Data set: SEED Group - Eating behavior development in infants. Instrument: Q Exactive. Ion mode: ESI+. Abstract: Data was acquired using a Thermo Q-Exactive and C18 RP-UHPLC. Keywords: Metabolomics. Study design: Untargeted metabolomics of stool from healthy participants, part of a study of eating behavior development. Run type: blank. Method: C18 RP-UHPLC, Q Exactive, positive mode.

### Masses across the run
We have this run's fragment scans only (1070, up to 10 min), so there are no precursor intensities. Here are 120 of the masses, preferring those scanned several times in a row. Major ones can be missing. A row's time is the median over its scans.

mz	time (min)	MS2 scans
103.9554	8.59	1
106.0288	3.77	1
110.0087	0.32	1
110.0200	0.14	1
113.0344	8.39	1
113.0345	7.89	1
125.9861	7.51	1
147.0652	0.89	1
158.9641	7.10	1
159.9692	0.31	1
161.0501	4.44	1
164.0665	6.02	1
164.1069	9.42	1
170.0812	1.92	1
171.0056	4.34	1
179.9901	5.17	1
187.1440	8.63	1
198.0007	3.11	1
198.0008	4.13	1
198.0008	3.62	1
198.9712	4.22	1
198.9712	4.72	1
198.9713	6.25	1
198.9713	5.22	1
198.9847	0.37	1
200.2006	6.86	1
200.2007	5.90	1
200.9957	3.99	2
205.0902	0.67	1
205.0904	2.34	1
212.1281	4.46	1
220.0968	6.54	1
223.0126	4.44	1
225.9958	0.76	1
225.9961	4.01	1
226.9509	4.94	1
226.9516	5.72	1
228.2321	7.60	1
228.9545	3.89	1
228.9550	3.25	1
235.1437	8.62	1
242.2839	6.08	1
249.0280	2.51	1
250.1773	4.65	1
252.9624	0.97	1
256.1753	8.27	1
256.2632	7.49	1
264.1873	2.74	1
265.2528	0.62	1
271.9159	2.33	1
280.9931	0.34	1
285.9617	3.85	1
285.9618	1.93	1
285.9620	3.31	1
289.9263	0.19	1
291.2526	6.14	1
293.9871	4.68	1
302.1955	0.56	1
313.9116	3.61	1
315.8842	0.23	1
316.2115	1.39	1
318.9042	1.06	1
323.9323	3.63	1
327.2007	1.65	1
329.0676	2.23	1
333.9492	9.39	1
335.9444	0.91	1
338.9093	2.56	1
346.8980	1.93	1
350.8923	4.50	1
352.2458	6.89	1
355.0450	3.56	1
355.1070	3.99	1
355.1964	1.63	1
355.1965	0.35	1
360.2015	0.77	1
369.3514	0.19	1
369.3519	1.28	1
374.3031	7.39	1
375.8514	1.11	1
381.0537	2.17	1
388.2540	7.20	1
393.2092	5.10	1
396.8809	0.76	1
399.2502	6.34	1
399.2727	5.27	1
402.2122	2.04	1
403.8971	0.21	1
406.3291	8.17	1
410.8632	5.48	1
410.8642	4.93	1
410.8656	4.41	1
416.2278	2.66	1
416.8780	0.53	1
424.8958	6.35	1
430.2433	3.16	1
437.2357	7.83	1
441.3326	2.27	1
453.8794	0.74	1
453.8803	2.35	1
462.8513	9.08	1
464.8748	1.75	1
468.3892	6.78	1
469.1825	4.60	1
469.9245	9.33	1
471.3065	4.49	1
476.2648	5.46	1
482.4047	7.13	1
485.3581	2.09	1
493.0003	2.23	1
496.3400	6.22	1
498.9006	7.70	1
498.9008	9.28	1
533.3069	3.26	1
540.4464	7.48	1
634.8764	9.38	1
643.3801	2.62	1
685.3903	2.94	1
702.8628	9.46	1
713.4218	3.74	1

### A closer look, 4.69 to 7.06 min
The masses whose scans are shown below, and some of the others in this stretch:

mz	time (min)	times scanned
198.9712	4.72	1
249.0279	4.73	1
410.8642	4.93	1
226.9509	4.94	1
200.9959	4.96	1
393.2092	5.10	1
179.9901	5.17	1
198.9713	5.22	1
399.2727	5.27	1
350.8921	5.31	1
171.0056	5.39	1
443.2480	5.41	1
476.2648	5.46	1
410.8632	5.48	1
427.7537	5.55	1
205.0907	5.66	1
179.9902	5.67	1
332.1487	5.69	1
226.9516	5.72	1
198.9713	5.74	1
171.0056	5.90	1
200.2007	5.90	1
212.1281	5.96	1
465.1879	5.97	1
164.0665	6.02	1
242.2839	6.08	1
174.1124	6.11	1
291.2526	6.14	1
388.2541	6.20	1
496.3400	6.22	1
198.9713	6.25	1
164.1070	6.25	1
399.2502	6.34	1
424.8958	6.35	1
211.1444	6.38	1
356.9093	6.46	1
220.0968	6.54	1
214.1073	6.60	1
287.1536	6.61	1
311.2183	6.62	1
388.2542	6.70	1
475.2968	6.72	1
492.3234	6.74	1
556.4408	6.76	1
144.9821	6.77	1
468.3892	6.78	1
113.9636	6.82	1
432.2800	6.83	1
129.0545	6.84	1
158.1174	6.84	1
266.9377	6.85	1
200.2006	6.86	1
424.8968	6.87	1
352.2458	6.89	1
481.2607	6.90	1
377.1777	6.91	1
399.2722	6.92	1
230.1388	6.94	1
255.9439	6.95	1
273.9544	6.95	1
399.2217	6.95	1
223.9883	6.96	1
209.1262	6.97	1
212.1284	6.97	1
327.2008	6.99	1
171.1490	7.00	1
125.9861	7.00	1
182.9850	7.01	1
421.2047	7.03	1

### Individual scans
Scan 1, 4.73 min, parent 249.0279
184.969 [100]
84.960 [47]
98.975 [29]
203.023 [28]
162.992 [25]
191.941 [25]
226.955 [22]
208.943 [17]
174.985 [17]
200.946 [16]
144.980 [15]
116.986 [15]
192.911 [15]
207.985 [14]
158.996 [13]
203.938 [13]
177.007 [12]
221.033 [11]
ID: Likely inorganic or metal-containing ion. Estimated probability 0.80.

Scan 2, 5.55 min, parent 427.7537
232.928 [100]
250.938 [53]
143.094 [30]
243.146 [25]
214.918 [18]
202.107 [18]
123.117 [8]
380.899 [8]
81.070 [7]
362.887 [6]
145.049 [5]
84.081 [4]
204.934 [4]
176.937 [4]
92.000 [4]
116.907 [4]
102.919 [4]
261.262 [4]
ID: Fragments with one fitting formula: 123.117 C9H15+, 81.070 C6H9+.

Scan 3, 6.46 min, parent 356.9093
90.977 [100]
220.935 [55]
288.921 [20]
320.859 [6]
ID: Likely inorganic or metal-containing ion. A better scan would help confirm this. Estimated probability 0.78.

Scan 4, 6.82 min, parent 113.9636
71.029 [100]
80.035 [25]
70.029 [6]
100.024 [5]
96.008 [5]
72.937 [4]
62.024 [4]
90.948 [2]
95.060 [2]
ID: Reads as iron adduct ion (FeC2H4NO+). A better scan would help confirm this. Estimated probability 0.95.

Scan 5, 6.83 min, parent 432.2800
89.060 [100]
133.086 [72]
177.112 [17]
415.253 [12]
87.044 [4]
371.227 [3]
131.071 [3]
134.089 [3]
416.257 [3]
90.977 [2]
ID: [M+NH4]+ of C18H38O10, probably Nonaethylene glycol, OCCOCCOCCOCCOCCOCCOCCOCCOCCO. Estimated probability 0.88. Likely class: Organooxygen compounds.
Annotated peaks:
- 415.253 = C18H39O10+ (NH3 lost)
- 177.112 = C8H17O4+ (*CCOCCOCCOCCO)
- 133.086 = C6H13O3+ (*CCOCCOCCO)
- 89.060 = C4H9O2+ (*CCOCCO)
- 87.044 = C4H7O2+
Ranked candidates for C18H38O10 [M+NH4]+:
- Nonaethylene glycol, OCCOCCOCCOCCOCCOCCOCCOCCOCCO, p=0.88
- other, p=0.12

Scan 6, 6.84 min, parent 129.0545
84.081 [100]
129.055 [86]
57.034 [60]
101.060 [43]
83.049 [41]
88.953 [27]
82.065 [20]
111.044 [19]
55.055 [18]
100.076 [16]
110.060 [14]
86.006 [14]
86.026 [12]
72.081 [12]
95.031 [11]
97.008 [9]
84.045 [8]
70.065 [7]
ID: Losses from the precursor: H2O to 111.044, CO to 101.060, CH2O2 to 83.049, C2H2O3 to 55.055. Fragments with one fitting formula: 111.044 C6H7O2+, 101.060 C5H9O2+, 84.045 C4H6NO+, 83.049 C5H7O+, 57.034 C3H5O+, 55.055 C4H7+.

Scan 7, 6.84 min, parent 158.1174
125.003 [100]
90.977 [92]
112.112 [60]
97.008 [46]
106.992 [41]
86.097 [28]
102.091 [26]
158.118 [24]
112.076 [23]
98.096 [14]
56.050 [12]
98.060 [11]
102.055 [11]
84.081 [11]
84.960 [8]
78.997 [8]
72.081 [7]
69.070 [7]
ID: C8H16NO2+; most likely C8H15NO2 as [M+H]+. No structure assigned. Some main peaks are unassigned, so the spectrum may be mixed.

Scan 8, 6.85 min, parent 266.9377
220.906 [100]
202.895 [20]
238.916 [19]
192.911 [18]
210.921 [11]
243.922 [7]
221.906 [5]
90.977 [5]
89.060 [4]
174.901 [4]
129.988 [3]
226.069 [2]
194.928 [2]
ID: Likely inorganic or metal-containing ion. Estimated probability 0.80.

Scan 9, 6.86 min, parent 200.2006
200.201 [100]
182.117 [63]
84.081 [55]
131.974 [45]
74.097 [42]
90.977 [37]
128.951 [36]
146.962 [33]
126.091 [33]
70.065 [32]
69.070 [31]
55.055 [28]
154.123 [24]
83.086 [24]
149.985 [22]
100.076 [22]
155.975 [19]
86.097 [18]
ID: Best ion formula, uncertain: C12H26NO+.

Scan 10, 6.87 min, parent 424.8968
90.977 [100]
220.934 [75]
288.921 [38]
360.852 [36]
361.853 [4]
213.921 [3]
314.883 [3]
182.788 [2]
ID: Likely inorganic or metal-containing ion. A better scan would help confirm this. Estimated probability 0.77.

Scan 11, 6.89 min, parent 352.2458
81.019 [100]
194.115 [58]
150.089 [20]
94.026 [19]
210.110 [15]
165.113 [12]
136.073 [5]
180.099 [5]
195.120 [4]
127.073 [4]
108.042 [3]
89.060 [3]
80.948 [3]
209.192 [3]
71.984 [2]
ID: C18H35NNaO4+; most likely C18H35NO4 as [M+Na]+. No structure assigned. Estimated probability 0.77.
Annotated peaks:
- 210.110 = C9H17NNaO3+
- 194.115 = C9H17NNaO2+
- 180.099 = C8H15NNaO2+
- 165.113 = C7H17O4+
- 150.089 = C7H13NNaO+
- 136.073 = C6H11NNaO+
- 94.026 = C3H5NNaO+
Ranked candidates for C18H35NO4 [M+Na]+:
- CCCCCCCCC1OOC(CCCCCCCC(N)=O)O1 (in silico), p=0.19
- other, p=0.81

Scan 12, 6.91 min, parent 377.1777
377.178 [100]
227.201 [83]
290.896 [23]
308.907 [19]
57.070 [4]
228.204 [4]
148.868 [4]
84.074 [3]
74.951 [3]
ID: Best ion formula, uncertain: C15H30NaO9+. This ion alone may not settle the call. Estimated probability 0.83.
Annotated peaks:
- 377.178 = precursor
- 57.070 = C4H9+

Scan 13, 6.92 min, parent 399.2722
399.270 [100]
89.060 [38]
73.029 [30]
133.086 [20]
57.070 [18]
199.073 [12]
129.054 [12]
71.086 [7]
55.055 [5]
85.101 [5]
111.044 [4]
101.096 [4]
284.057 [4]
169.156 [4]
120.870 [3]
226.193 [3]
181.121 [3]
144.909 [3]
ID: Best ion formula, uncertain: C20H40NaO6+. A better scan would help confirm this. Estimated probability 0.78.
Annotated peaks:
- 399.270 = precursor
- 181.121 = C9H18NaO2+
- 133.086 = C6H13O3+
- 129.054 = C6H9O3+
- 111.044 = C6H7O2+
- 101.096 = C6H13O+
- 89.060 = C4H9O2+
- 85.101 = C6H13+
- 73.029 = C3H5O2+
- 71.086 = C5H11+
- 57.070 = C4H9+
- 55.055 = C4H7+

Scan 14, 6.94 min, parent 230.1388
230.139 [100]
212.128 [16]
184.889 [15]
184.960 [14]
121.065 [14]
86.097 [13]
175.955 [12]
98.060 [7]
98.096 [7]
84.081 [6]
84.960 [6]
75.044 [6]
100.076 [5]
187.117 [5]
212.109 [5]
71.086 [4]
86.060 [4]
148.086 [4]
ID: Best ion formula, uncertain: C11H20NO4+. Estimated probability 0.83.
Annotated peaks:
- 230.139 = precursor
- 212.128 = C11H18NO3+ (H2O lost)
- 121.065 = C8H9O+
- 100.076 = C5H10NO+
- 98.096 = C6H12N+
- 98.060 = C5H8NO+
- 86.097 = C5H12N+
- 86.060 = C4H8NO+
- 84.081 = C5H10N+
- 75.044 = C3H7O2+
- 71.086 = C5H11+

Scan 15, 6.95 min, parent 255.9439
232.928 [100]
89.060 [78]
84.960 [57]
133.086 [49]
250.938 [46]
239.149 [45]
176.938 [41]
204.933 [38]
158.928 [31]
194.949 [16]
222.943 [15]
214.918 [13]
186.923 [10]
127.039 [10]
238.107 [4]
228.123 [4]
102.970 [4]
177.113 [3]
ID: Likely inorganic or metal-containing ion. Estimated probability 0.80.

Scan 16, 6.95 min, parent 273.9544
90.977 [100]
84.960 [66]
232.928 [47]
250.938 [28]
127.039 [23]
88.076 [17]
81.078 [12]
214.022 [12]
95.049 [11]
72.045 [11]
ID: Likely inorganic or metal-containing ion. Estimated probability 0.80.

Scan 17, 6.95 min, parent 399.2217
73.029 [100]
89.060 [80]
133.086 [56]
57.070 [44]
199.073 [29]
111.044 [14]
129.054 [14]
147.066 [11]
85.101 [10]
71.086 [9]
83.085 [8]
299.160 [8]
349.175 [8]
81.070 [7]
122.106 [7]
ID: Best ion formula, uncertain: C17H35O10+. Estimated probability 0.63.
Annotated peaks:
- 147.066 = C6H11O4+
- 133.086 = C6H13O3+
- 129.054 = C6H9O3+
- 111.044 = C6H7O2+
- 89.060 = C4H9O2+
- 85.101 = C6H13+
- 83.085 = C6H11+
- 81.070 = C6H9+
- 73.029 = C3H5O2+
- 71.086 = C5H11+
- 57.070 = C4H9+
Ranked candidates for C17H34O10 [M+H]+:
- O=C(O)CCOCCOCCOCCOCCOCCOCCOCCO, p=0.36
- other, p=0.64

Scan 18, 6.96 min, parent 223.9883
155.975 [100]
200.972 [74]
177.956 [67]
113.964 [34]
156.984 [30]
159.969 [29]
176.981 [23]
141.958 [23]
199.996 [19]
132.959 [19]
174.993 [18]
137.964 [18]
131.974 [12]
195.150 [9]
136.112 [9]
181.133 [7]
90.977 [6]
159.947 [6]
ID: Likely inorganic or metal-containing ion. Estimated probability 0.80.

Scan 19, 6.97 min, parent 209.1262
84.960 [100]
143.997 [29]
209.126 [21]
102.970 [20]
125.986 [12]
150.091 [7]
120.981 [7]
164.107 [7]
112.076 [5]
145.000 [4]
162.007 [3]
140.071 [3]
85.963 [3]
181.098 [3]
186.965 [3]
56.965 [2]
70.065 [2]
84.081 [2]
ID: Best ion formula, uncertain: C9H18N2NaO2+. This ion alone may not settle the call. Some main peaks are unassigned, so the spectrum may be mixed.

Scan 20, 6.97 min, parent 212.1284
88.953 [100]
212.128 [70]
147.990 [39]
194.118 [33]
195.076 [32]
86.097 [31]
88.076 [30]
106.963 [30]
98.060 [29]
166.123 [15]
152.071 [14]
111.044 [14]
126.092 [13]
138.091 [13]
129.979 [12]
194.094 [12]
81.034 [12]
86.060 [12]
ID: Best ion formula, uncertain: C11H18NO3+. Estimated probability 0.79.
Annotated peaks:
- 212.128 = precursor
- 194.118 = C11H16NO2+ (H2O lost)
- 194.094 = C11H14O3+•
- 166.123 = C10H16NO+ (CH2O2 lost)
- 152.071 = C8H10NO2+ (C3H8O lost)
- 138.091 = C8H12NO+ (C3H6O2 lost)
- 126.092 = C7H12NO+ (C4H6O2 lost)
- 111.044 = C6H7O2+
- 98.060 = C5H8NO+
- 88.076 = C4H10NO+
- 86.097 = C5H12N+
- 86.060 = C4H8NO+
- 81.034 = C5H5O+

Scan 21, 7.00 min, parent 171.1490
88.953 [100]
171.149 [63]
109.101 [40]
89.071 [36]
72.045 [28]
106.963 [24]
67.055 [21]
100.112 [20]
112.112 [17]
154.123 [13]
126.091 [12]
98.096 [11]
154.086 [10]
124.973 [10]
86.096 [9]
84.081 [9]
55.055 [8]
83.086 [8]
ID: C9H19N2O+; most likely C9H18N2O as [M+H]+. No structure assigned. Estimated probability 0.81.
Annotated peaks:
- 171.149 = precursor
- 154.123 = C9H16NO+ (NH3 lost)
- 126.091 = C7H12NO+ (C2H7N lost)
- 112.112 = C7H14N+ (C2H5NO lost)
- 109.101 = C8H13+ (CH6N2O lost)
- 100.112 = C6H14N+ (C3H5NO lost)
- 98.096 = C6H12N+ (C3H7NO lost)
- 89.071 = C3H9N2O+ (C6H10 lost)
- 86.096 = C5H12N+ (C4H7NO lost)
- 84.081 = C5H10N+ (C4H9NO lost)
- 83.086 = C6H11+ (C3H8N2O lost)
- 72.045 = C3H6NO+ (C6H13N lost)
- 67.055 = C5H7+
- 55.055 = C4H7+

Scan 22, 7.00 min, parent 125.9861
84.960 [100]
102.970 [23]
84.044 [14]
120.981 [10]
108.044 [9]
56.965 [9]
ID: Reads as calcium adduct ion (CaC3H4NO2+). Estimated probability 0.65.

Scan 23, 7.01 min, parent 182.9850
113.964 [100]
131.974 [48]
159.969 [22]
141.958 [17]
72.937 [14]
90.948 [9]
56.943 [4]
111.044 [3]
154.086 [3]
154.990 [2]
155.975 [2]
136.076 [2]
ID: Likely inorganic or metal-containing ion. Estimated probability 0.80.

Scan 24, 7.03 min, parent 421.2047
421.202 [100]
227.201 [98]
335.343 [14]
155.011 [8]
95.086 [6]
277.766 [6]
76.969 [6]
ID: C17H34NaO10+; most likely C17H34O10 as [M+Na]+. No structure assigned. This ion alone may not settle the call. Estimated probability 0.80.
Annotated peaks:
- 421.202 = precursor
- 227.201 = C14H27O2+
- 95.086 = C7H11+

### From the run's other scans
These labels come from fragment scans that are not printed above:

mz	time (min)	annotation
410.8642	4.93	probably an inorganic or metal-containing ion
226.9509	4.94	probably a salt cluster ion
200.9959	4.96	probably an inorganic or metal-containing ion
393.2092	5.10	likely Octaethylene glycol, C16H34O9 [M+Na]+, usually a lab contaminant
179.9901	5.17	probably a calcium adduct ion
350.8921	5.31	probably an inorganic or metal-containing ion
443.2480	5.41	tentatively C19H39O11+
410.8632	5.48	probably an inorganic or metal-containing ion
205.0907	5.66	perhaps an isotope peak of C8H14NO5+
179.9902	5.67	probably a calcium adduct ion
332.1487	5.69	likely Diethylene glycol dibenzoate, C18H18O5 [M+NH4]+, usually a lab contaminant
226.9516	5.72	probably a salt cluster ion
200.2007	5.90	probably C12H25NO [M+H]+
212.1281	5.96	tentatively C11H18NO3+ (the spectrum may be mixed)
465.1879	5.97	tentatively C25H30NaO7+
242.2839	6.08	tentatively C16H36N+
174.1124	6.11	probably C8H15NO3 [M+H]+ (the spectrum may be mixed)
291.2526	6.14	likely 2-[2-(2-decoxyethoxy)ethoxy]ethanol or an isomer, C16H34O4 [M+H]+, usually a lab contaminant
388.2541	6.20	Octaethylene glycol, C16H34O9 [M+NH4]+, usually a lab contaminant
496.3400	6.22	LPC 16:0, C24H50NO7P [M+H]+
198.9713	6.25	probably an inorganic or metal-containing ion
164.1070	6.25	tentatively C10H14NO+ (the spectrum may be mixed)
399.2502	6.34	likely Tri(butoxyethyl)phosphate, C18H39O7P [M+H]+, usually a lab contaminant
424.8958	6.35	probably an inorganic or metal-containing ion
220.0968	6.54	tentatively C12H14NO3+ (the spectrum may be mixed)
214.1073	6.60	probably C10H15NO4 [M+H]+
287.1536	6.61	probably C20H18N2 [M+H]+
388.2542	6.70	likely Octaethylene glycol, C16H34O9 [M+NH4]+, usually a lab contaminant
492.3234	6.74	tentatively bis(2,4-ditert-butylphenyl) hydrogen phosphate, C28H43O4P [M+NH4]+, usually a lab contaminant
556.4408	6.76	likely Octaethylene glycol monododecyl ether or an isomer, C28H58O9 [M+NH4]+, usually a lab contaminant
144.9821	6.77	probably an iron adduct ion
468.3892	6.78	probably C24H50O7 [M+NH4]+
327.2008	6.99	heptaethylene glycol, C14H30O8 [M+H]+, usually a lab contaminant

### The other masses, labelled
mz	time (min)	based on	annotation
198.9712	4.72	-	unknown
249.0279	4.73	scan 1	probably an inorganic or metal-containing ion
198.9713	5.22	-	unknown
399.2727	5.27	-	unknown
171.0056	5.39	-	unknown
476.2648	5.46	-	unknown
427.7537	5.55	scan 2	unknown
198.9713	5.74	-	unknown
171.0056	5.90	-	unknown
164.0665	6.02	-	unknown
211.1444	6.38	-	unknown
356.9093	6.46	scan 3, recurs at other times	probably an inorganic or metal-containing ion (perhaps background, or a peak's tail)
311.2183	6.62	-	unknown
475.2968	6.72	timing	probably [M+H]+ of the molecule that gives 492.3234 (C28H43O4P), usually a lab contaminant
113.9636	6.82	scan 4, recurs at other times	probably an iron adduct ion (perhaps background, or a peak's tail)
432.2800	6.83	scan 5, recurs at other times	likely Nonaethylene glycol, C18H38O10 [M+NH4]+, usually a lab contaminant (perhaps background, or a peak's tail)
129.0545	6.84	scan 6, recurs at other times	unknown (perhaps background, or a peak's tail)
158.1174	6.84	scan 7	probably C8H15NO2 [M+H]+ (the spectrum may be mixed)
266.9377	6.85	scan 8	probably an inorganic or metal-containing ion
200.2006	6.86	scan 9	tentatively C12H26NO+
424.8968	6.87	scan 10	probably an inorganic or metal-containing ion
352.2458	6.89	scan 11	probably C18H35NO4 [M+Na]+
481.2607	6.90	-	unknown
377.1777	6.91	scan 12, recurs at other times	tentatively C15H30NaO9+ (perhaps background, or a peak's tail)
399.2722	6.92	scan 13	tentatively C20H40NaO6+
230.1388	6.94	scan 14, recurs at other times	tentatively C11H20NO4+ (perhaps background, or a peak's tail)
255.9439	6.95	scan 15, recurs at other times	probably an inorganic or metal-containing ion (perhaps background, or a peak's tail)
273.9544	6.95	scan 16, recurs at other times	probably an inorganic or metal-containing ion (perhaps background, or a peak's tail)
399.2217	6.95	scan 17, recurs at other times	tentatively C17H35O10+ (perhaps background, or a peak's tail)
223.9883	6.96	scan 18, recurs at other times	probably an inorganic or metal-containing ion (perhaps background, or a peak's tail)
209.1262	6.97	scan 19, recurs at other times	tentatively C9H18N2NaO2+ (the spectrum may be mixed) (perhaps background, or a peak's tail)
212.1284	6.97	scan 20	tentatively C11H18NO3+
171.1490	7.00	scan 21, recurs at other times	probably C9H18N2O [M+H]+ (perhaps background, or a peak's tail)
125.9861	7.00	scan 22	probably a calcium adduct ion
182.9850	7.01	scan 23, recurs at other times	probably an inorganic or metal-containing ion (perhaps background, or a peak's tail)
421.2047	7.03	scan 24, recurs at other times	probably C17H34O10 [M+Na]+ (perhaps background, or a peak's tail)

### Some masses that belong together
- At 6.74 min, 2 masses probably come from one molecule, tentatively bis(2,4-ditert-butylphenyl) hydrogen phosphate (C28H43O4P), usually a lab contaminant: 492.3234 [M+NH4]+ and 475.2968 [M+H]+.